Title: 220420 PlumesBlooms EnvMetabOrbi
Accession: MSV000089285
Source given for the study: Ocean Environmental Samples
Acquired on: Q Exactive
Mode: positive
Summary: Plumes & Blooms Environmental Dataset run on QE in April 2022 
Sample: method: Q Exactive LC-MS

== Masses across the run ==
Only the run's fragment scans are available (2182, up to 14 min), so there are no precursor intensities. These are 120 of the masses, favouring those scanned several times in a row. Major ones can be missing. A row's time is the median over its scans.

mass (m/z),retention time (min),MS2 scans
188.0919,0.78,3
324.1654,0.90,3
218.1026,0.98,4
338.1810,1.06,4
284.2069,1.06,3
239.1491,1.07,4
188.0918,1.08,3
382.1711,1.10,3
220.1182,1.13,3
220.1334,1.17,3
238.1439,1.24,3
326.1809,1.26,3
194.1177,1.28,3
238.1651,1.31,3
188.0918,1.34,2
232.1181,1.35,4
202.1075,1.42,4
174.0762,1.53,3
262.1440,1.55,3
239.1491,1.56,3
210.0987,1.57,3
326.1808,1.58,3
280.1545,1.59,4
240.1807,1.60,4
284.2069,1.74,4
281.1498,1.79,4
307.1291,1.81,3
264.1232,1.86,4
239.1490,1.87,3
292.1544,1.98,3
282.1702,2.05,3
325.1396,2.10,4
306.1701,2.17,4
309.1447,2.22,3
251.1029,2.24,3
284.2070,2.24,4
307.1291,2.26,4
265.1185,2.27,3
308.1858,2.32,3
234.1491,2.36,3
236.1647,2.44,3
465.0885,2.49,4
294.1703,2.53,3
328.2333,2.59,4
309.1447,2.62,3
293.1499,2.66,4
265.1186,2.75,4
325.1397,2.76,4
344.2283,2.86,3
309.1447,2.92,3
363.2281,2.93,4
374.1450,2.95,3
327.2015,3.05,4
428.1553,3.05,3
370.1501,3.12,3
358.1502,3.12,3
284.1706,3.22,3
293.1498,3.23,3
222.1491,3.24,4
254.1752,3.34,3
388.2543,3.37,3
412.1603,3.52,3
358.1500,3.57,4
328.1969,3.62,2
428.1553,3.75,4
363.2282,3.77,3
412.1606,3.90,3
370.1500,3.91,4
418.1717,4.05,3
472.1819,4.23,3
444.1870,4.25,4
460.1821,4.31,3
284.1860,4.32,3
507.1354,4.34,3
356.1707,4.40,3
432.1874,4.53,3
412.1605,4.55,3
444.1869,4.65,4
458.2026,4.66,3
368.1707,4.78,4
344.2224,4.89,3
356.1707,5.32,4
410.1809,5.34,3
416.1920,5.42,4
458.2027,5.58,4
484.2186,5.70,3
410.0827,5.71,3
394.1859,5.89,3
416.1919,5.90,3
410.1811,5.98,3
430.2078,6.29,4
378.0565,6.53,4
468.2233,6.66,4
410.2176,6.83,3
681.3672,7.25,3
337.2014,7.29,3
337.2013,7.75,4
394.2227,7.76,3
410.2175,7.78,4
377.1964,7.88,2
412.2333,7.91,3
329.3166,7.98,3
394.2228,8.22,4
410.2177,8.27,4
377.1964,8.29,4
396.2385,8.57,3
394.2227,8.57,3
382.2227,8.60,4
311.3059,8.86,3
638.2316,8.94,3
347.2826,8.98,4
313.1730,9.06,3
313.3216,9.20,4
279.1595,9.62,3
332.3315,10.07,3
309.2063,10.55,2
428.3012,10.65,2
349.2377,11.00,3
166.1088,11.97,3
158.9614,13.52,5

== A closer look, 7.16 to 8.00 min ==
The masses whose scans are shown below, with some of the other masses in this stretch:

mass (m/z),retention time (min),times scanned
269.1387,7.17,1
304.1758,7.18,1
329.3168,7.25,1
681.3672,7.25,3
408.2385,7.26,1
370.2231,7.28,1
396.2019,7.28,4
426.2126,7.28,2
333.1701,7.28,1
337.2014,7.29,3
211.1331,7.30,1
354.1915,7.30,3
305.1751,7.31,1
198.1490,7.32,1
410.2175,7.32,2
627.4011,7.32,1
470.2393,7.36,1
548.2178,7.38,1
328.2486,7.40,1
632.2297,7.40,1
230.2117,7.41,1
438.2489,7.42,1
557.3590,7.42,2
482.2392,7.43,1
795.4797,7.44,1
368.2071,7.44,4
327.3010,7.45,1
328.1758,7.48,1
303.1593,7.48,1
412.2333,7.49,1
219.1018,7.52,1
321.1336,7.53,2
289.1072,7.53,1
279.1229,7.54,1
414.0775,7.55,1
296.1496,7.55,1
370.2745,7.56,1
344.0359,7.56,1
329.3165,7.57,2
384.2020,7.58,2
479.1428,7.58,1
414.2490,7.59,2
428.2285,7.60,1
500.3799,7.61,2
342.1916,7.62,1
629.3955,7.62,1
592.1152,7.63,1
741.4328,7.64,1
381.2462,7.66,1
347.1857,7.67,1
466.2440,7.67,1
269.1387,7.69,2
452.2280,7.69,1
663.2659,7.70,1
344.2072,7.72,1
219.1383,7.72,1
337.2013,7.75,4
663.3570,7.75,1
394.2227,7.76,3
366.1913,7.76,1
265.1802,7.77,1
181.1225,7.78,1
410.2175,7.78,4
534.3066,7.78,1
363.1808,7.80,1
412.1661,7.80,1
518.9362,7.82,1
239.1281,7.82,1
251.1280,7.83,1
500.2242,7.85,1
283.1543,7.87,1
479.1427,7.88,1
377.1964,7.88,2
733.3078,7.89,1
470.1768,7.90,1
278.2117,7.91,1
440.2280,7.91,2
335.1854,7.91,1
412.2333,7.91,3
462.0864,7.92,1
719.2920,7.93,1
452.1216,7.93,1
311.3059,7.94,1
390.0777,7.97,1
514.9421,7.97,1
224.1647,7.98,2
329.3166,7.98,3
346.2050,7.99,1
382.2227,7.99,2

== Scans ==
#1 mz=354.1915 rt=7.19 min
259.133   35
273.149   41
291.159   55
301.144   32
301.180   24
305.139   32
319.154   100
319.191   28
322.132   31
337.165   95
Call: C18H28NO6+; most likely C18H24O6 as [M+NH4]+. No structure assigned.
Peaks:
337.165 C18H25O6+ loss of NH3
319.154 C18H23O5+ loss of H2O + NH3
305.139 C17H21O5+
301.144 C18H21O4+ loss of 2 H2O + NH3
291.159 C17H23O4+ loss of CH5NO2
273.149 C17H21O3+
259.133 C16H19O3+

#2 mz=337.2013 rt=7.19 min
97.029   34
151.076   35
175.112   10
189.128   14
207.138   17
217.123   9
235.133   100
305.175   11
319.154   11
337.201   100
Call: Composition C19H29O5+; not identified further.
Peaks:
337.201 C19H29O5+ (precursor)
305.175 C18H25O4+ loss of CH4O
235.133 C14H19O3+ loss of C5H10O2
217.123 C14H17O2+ loss of C5H12O3
207.138 C13H19O2+ loss of C6H10O3
189.128 C13H17O+ loss of C6H12O4
175.112 C12H15O+ loss of C7H14O4
151.076 C9H11O2+ loss of C10H18O3
97.029 C5H5O2+

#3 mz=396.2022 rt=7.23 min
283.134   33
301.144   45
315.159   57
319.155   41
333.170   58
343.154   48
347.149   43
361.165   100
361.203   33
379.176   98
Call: C20H30NO7+; most likely C20H26O7 as [M+NH4]+. No structure assigned.
Peaks:
379.176 C20H27O7+ loss of NH3
361.165 C20H25O6+ loss of H2O + NH3
347.149 C19H23O6+
343.154 C20H23O5+ loss of 2 H2O + NH3
333.170 C19H25O5+ loss of CH5NO2
319.155 C18H23O5+ loss of C2H7NO2
315.159 C19H23O4+
301.144 C18H21O4+
283.134 C18H19O3+

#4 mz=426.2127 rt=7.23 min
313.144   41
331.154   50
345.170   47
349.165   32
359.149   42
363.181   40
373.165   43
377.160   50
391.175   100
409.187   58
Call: C21H32NO8+; most likely C21H28O8 as [M+NH4]+. No structure assigned.
Peaks:
409.187 C21H29O8+ loss of NH3
391.175 C21H27O7+ loss of H2O + NH3
377.160 C20H25O7+
373.165 C21H25O6+ loss of 2 H2O + NH3
363.181 C20H27O6+ loss of CH5NO2
359.149 C20H23O6+
349.165 C19H25O6+ loss of C2H7NO2
345.170 C20H25O5+
331.154 C19H23O5+
313.144 C19H21O4+

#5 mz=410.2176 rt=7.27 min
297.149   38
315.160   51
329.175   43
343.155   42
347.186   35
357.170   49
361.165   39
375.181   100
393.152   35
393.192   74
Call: C21H32NO7+; most likely C21H28O7 as [M+NH4]+. No structure assigned.
Peaks:
393.192 C21H29O7+ loss of NH3
375.181 C21H27O6+ loss of H2O + NH3
361.165 C20H25O6+
357.170 C21H25O5+ loss of 2 H2O + NH3
347.186 C20H27O5+ loss of CH5NO2
343.155 C20H23O5+
329.175 C20H25O4+
315.160 C19H23O4+
297.149 C19H21O3+

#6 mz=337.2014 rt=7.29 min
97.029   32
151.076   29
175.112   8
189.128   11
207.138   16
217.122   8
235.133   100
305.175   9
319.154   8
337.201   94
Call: Composition C19H29O5+; not identified further.
Peaks:
337.201 C19H29O5+ (precursor)
305.175 C18H25O4+ loss of CH4O
235.133 C14H19O3+ loss of C5H10O2
217.122 C14H17O2+ loss of C5H12O3
207.138 C13H19O2+ loss of C6H10O3
189.128 C13H17O+ loss of C6H12O4
175.112 C12H15O+ loss of C7H14O4
151.076 C9H11O2+ loss of C10H18O3
97.029 C5H5O2+

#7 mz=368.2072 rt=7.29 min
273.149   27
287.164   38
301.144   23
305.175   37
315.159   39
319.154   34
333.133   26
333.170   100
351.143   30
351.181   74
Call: C19H30NO6+; most likely C19H26O6 as [M+NH4]+. No structure assigned.
Peaks:
351.181 C19H27O6+ loss of NH3
333.170 C19H25O5+ loss of H2O + NH3
319.154 C18H23O5+
315.159 C19H23O4+ loss of 2 H2O + NH3
305.175 C18H25O4+ loss of CH5NO2
301.144 C18H21O4+
287.164 C18H23O3+
273.149 C17H21O3+

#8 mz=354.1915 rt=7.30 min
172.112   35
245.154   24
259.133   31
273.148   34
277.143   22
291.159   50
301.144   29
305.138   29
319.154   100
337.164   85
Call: Composition C18H28NO6+; not identified further.
Peaks:
337.164 C18H25O6+ loss of NH3
319.154 C18H23O5+ loss of H2O + NH3
305.138 C17H21O5+
301.144 C18H21O4+ loss of 2 H2O + NH3
291.159 C17H23O4+ loss of CH5NO2
277.143 C16H21O4+ loss of C2H7NO2
273.148 C17H21O3+
259.133 C16H19O3+
245.154 C16H21O2+ loss of C2H7NO4
172.112 C12H14N+ loss of C6H14O6

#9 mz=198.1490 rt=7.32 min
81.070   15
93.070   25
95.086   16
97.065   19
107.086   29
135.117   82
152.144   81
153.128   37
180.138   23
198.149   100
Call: Composition C11H20NO2+; not identified further.
Peaks:
198.149 C11H20NO2+ (precursor)
180.138 C11H18NO+ loss of H2O
153.128 C10H17O+ loss of CH3NO
152.144 C10H18N+ loss of CH2O2
135.117 C10H15+ loss of CH5NO2
107.086 C8H11+ loss of C3H9NO2
97.065 C6H9O+ loss of C5H11NO
95.086 C7H11+ loss of C4H9NO2
93.070 C7H9+ loss of C4H11NO2
81.070 C6H9+ loss of C5H11NO2

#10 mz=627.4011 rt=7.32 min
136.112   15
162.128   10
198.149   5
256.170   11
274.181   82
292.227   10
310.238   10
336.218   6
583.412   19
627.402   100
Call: C36H55N2O7+; most likely C36H54N2O7 as [M+H]+. No structure assigned.
Peaks:
627.402 C36H55N2O7+ (precursor)
583.412 C35H55N2O5+ loss of CO2
336.218 C19H30NO4+
310.238 C18H32NO3+
292.227 C18H30NO2+
274.181 C17H24NO2+
256.170 C17H22NO+
198.149 C11H20NO2+
162.128 C11H16N+
136.112 C9H14N+

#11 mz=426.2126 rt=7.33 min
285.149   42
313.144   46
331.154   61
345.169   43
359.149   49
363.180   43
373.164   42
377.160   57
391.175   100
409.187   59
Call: C21H32NO8+; most likely C21H28O8 as [M+NH4]+. No structure assigned.
Peaks:
409.187 C21H29O8+ loss of NH3
391.175 C21H27O7+ loss of H2O + NH3
377.160 C20H25O7+
373.164 C21H25O6+ loss of 2 H2O + NH3
363.180 C20H27O6+ loss of CH5NO2
359.149 C20H23O6+
345.169 C20H25O5+
331.154 C19H23O5+
313.144 C19H21O4+
285.149 C18H21O3+

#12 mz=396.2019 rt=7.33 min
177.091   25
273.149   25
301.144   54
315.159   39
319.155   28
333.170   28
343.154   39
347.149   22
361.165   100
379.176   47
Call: C20H30NO7+; most likely C20H26O7 as [M+NH4]+. No structure assigned.
Peaks:
379.176 C20H27O7+ loss of NH3
361.165 C20H25O6+ loss of H2O + NH3
347.149 C19H23O6+
343.154 C20H23O5+ loss of 2 H2O + NH3
333.170 C19H25O5+ loss of CH5NO2
319.155 C18H23O5+ loss of C2H7NO2
315.159 C19H23O4+
301.144 C18H21O4+
273.149 C17H21O3+ loss of C3H9NO4
177.091 C11H13O2+

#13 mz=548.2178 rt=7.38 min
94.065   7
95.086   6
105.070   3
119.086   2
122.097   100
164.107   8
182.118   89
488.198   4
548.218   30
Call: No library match. Candidate ion formulas, none certain: C24H40NO9P2+, score 0.51; C20H38NO16+, score 0.36. Assuming C24H40NO9P2+: assigned ions: 182.118 C10H16NO2+, 164.107 C10H14NO+, 122.097 C8H12N+, 95.086 C7H11+, 94.065 C6H8N+.

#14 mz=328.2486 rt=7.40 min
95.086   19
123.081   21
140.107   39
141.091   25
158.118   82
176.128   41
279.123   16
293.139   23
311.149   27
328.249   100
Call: Tentatively CC(C)CC1NC(=O)CCCCCCCC(C)OC(=O)CC1O or a related isomer (C18H33NO4, [M+H]+).
Peaks:
328.249 C18H34NO4+ (precursor)
176.128 C8H18NO3+ loss of C10H16O
158.118 C8H16NO2+ loss of C10H18O2
141.091 C8H13O2+ loss of C10H21NO2
140.107 C8H14NO+ loss of C10H20O3
123.081 C8H11O+
95.086 C7H11+

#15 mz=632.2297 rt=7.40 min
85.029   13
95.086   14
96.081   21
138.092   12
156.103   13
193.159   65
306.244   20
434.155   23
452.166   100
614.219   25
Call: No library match. Candidate ion formulas, none certain: C38H34NO8+, score 0.38. Losses from the precursor: H2O to 614.219, C6H12O6 to 452.166. Fragments with one fitting formula: 156.103 C8H14NO2+, 138.092 C8H12NO+, 96.081 C6H10N+, 95.086 C7H11+, 85.029 C4H5O2+.

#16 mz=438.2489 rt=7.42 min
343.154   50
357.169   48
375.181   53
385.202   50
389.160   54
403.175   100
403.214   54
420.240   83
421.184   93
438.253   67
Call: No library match. No formula scored well.

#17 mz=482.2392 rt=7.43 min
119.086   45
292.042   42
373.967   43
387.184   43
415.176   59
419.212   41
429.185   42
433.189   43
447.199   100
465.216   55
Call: C24H36NO9+; most likely C24H32O9 as [M+NH4]+. No structure assigned.
Peaks:
415.176 C23H27O7+
119.086 C9H11+

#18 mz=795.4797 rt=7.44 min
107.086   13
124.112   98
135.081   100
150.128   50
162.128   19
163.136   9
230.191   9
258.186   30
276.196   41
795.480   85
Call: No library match. No formula scored well. Fragments with one fitting formula: 162.128 C11H16N+, 150.128 C10H16N+, 135.081 C9H11O+, 124.112 C8H14N+, 107.086 C8H11+.

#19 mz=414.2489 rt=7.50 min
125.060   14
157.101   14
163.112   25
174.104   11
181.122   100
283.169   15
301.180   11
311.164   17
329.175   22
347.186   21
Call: C21H36NO7+; most likely C21H32O7 as [M+NH4]+. No structure assigned.
Peaks:
347.186 C20H27O5+
329.175 C20H25O4+
311.164 C20H23O3+
301.180 C19H25O3+
283.169 C19H23O2+
181.122 C11H17O2+
174.104 C12H14O+•
163.112 C11H15O+
157.101 C12H13+
125.060 C7H9O2+

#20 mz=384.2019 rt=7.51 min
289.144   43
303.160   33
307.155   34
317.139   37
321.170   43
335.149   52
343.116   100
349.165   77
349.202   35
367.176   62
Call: C19H30NO7+; most likely C19H26O7 as [M+NH4]+. No structure assigned.
Peaks:
367.176 C19H27O7+ loss of NH3
349.165 C19H25O6+ loss of H2O + NH3
335.149 C18H23O6+
321.170 C18H25O5+ loss of CH5NO2
317.139 C18H21O5+
307.155 C17H23O5+ loss of C2H7NO2
303.160 C18H23O4+
289.144 C17H21O4+

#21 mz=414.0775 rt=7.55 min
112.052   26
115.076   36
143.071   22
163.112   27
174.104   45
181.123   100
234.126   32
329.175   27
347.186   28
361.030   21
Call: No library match. Candidate ion formulas, none certain: C11H22NNaO12P+, score 0.09. Fragments with one fitting formula: 163.112 C11H15O+, 143.071 C7H11O3+, 115.076 C6H11O2+.

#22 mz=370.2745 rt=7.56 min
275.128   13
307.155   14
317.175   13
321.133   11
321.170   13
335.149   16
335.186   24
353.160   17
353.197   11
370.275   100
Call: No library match. No formula scored well.

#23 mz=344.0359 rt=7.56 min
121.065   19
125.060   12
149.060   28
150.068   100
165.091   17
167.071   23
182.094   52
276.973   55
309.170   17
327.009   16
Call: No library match. Candidate ion formulas, none certain: C14H15ClNO5S+, score 0.37. Losses from the precursor: NH3 to 327.009. Fragments with one fitting formula: 125.060 C7H9O2+, 121.065 C8H9O+.

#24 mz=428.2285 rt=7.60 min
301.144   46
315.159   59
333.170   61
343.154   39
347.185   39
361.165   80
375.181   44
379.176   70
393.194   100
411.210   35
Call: C21H34NO8+; most likely C21H30O8 as [M+NH4]+. No structure assigned.
Peaks:
379.176 C20H27O7+
375.181 C21H27O6+ loss of 2 H2O + NH3
361.165 C20H25O6+
347.185 C20H27O5+
343.154 C20H23O5+
333.170 C19H25O5+
315.159 C19H23O4+
301.144 C18H21O4+

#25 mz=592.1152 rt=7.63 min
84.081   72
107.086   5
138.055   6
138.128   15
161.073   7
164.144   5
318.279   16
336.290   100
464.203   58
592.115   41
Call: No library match. No formula scored well. Fragments with one fitting formula: 164.144 C11H18N+, 138.128 C9H16N+, 138.055 C7H8NO2+, 107.086 C8H11+, 84.081 C5H10N+. Often a marker: 84.081 (lysine or pipecolate immonium); isomers are possible.

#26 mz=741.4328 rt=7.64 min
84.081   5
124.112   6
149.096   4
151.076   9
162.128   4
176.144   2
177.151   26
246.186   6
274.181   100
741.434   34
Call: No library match. Candidate ion formulas, none certain: C41H61N2O10+, score 0.37. Fragments with one fitting formula: 124.112 C8H14N+.

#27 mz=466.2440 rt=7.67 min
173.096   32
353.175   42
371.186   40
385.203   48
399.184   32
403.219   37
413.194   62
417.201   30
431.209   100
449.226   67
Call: C24H36NO8+; most likely C24H32O8 as [M+NH4]+. No structure assigned.
Peaks:
385.203 C23H29O5+
371.186 C22H27O5+
353.175 C22H25O4+
173.096 C12H13O+

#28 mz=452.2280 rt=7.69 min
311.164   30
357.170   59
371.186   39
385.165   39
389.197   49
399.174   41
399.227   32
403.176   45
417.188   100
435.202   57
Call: C23H34NO8+; most likely C23H30O8 as [M+NH4]+. No structure assigned.
Peaks:
435.202 C23H31O8+ loss of NH3
403.176 C22H27O7+
389.197 C22H29O6+ loss of CH5NO2
385.165 C22H25O6+
371.186 C22H27O5+
357.170 C21H25O5+
311.164 C20H23O3+

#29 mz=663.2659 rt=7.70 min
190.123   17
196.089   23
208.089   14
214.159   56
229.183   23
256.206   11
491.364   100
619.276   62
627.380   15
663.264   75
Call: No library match. No formula scored well. Losses from the precursor: CO2 to 619.276.

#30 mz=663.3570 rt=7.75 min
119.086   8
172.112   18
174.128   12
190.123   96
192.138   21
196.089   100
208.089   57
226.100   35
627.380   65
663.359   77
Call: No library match. No formula scored well. Losses from the precursor: HCl to 627.380. Fragments with one fitting formula: 174.128 C12H16N+, 172.112 C12H14N+, 119.086 C9H11+.

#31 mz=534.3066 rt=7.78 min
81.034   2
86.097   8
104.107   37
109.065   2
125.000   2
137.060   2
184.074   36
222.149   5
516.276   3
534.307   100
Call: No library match. Candidate ion formulas, none certain: C29H44NO8+, score 0.86. Assuming C29H44NO8+: fragment formulas: 222.149 C13H20NO2+, 137.060 C8H9O2+, 109.065 C7H9O+, 81.034 C5H5O+.

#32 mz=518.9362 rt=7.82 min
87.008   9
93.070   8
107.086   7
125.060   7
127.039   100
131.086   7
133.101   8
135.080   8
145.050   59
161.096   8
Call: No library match. No formula scored well. Fragments with one fitting formula: 145.050 C6H9O4+, 135.080 C9H11O+, 133.101 C10H13+, 131.086 C10H11+, 127.039 C6H7O3+, 125.060 C7H9O2+, 107.086 C8H11+, 93.070 C7H9+, 87.008 C3H3O3+.

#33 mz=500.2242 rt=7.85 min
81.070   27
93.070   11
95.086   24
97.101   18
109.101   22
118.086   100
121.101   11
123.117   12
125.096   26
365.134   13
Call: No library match. Candidate ion formulas, none certain: C22H34N3O10+, score 0.82. If right, neutral C22H33N3O10, [M+H]+. Assuming C22H34N3O10+: fragments: 365.134 C17H21N2O7+, 125.096 C8H13O+, 123.117 C9H15+, 121.101 C9H13+, 118.086 C5H12NO2+, 109.101 C8H13+, 97.101 C7H13+, 95.086 C7H11+, 93.070 C7H9+, 81.070 C6H9+.

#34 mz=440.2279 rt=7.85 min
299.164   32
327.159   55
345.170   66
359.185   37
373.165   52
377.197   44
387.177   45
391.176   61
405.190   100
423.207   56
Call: C22H34NO8+; most likely C22H30O8 as [M+NH4]+. No structure assigned.
Peaks:
391.176 C21H27O7+
377.197 C21H29O6+ loss of CH5NO2
373.165 C21H25O6+
359.185 C21H27O5+
345.170 C20H25O5+
327.159 C20H23O4+
299.164 C19H23O3+

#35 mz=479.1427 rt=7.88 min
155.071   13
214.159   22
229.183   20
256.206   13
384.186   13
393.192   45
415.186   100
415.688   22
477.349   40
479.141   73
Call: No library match. No formula scored well. Fragments with one fitting formula: 155.071 C8H11O3+.

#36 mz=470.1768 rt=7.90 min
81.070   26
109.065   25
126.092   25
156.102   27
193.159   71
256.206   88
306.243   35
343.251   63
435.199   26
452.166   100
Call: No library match. Candidate ion formulas, none certain: C20H28N3O10+, score 0.57; C23H33ClNO5S+, score 0.18. If right, neutral C20H27N3O10, [M+H]+. Assuming C20H28N3O10+: fragments: 452.166 C20H26N3O9+, 256.206 C18H26N+, 193.159 C13H21O+, 156.102 C8H14NO2+, 126.092 C7H12NO+, 109.065 C7H9O+, 81.070 C6H9+. Losses from the precursor: H2O to 452.166.

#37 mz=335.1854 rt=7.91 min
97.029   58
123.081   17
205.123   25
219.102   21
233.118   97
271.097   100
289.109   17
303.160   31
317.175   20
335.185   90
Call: Composition C19H27O5+; not identified further.
Peaks:
335.185 C19H27O5+ (precursor)
317.175 C19H25O4+ loss of H2O
303.160 C18H23O4+ loss of CH4O
233.118 C14H17O3+ loss of C5H10O2
219.102 C13H15O3+ loss of C6H12O2
205.123 C13H17O2+ loss of C6H10O3
123.081 C8H11O+
97.029 C5H5O2+

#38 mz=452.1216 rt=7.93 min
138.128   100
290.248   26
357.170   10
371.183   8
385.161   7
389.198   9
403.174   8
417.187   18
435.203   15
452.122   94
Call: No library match. No formula scored well. Fragments with one fitting formula: 138.128 C9H16N+.

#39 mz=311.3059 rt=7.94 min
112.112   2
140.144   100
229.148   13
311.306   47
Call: C19H39N2O+; most likely C19H38N2O as [M+H]+. No structure assigned.
Peaks:
311.306 C19H39N2O+ (precursor)
140.144 C9H18N+ loss of C10H21NO

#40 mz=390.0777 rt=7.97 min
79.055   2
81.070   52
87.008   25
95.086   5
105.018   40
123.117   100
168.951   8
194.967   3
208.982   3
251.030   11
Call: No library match. Candidate ion formulas, none certain: C16H21ClNO6S+, score 0.10. Fragments with one fitting formula: 123.117 C9H15+, 105.018 C3H5O4+, 87.008 C3H3O3+, 81.070 C6H9+.

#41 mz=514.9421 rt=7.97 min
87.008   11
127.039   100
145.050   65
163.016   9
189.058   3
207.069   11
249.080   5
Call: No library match. No formula scored well. Fragments with one fitting formula: 145.050 C6H9O4+, 127.039 C6H7O3+, 87.008 C3H3O3+.

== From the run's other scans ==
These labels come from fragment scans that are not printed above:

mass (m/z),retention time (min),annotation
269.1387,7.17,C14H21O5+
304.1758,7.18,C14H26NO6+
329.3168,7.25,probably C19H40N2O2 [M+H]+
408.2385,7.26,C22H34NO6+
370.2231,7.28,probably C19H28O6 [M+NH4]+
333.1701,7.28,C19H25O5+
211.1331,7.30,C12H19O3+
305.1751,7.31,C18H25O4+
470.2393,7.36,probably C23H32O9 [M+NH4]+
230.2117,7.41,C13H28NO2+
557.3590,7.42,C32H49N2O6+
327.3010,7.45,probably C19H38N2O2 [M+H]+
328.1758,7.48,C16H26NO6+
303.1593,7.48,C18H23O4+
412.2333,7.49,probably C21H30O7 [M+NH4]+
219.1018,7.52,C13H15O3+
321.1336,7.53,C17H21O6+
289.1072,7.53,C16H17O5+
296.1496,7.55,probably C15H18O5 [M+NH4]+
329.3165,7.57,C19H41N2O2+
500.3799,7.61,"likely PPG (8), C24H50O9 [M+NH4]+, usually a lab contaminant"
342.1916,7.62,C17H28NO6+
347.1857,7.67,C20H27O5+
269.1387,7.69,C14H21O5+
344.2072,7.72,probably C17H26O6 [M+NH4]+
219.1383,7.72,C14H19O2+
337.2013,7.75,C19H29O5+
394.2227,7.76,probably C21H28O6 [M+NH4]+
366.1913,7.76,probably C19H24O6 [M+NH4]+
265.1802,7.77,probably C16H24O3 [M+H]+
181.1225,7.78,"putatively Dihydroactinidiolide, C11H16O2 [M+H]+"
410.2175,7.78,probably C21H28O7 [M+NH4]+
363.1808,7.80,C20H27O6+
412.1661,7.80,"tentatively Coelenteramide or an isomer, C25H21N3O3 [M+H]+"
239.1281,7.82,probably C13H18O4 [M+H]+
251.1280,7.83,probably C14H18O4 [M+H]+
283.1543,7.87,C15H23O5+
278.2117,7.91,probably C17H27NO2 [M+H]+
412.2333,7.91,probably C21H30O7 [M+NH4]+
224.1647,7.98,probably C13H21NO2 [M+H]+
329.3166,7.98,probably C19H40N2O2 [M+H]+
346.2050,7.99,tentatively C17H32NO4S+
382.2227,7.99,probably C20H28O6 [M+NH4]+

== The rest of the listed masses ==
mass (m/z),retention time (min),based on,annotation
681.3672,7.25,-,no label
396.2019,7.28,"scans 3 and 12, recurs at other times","probably C20H26O7 [M+NH4]+ (perhaps background, or a peak's tail)"
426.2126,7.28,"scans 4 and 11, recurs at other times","probably C21H28O8 [M+NH4]+ (perhaps background, or a peak's tail)"
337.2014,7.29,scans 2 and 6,C19H29O5+
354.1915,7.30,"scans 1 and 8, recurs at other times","probably C18H24O6 [M+NH4]+ (perhaps background, or a peak's tail)"
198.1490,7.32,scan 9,C11H20NO2+
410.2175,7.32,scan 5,probably C21H28O7 [M+NH4]+
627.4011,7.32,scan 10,probably C36H54N2O7 [M+H]+
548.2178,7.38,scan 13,no label
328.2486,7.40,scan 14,"tentatively CC(C)CC1NC(=O)CCCCCCCC(C)OC(=O)CC1O or an isomer, C18H33NO4 [M+H]+"
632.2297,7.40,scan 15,no label
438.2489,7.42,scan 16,no label
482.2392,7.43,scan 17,probably C24H32O9 [M+NH4]+
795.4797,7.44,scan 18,no label
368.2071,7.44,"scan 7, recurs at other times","probably C19H26O6 [M+NH4]+ (perhaps background, or a peak's tail)"
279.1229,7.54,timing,probably [M+H]+ of the molecule that gives 296.1496 (C15H18O5)
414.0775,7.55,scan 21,no label
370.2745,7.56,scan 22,no label
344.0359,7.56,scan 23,no label
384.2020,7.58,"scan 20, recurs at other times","probably C19H26O7 [M+NH4]+ (perhaps background, or a peak's tail)"
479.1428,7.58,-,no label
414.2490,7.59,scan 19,probably C21H32O7 [M+NH4]+
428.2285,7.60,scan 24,probably C21H30O8 [M+NH4]+
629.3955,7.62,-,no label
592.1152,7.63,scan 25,no label
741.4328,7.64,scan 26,no label
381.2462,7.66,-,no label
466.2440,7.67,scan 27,probably C24H32O8 [M+NH4]+
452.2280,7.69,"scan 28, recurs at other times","probably C23H30O8 [M+NH4]+ (perhaps background, or a peak's tail)"
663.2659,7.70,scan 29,no label
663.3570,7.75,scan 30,no label
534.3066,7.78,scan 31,no label
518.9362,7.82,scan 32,no label
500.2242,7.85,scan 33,no label
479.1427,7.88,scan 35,no label
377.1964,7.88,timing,probably [M+H-H2O]+ of the molecule that gives 412.2333 (C21H30O7)
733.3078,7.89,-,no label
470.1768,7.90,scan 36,no label
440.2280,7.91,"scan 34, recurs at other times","probably C22H30O8 [M+NH4]+ (perhaps background, or a peak's tail)"
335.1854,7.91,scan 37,C19H27O5+
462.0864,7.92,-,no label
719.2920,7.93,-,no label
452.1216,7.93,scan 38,no label
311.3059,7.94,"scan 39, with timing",probably [M+H-H2O]+ of the molecule that gives 329.3166 (C19H40N2O2)
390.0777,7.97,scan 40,no label
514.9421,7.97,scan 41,no label

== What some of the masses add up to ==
- At 7.55 min, 2 masses probably come from one molecule, C15H18O5: 296.1496 [M+NH4]+ and 279.1229 [M+H]+.
- At 7.91 min, 2 masses probably come from one molecule, C21H30O7: 412.2333 [M+NH4]+ and 377.1964 [M+H-H2O]+.
- At 7.98 min, 2 masses probably come from one molecule, C19H40N2O2: 329.3166 [M+H]+ and 311.3059 [M+H-H2O]+.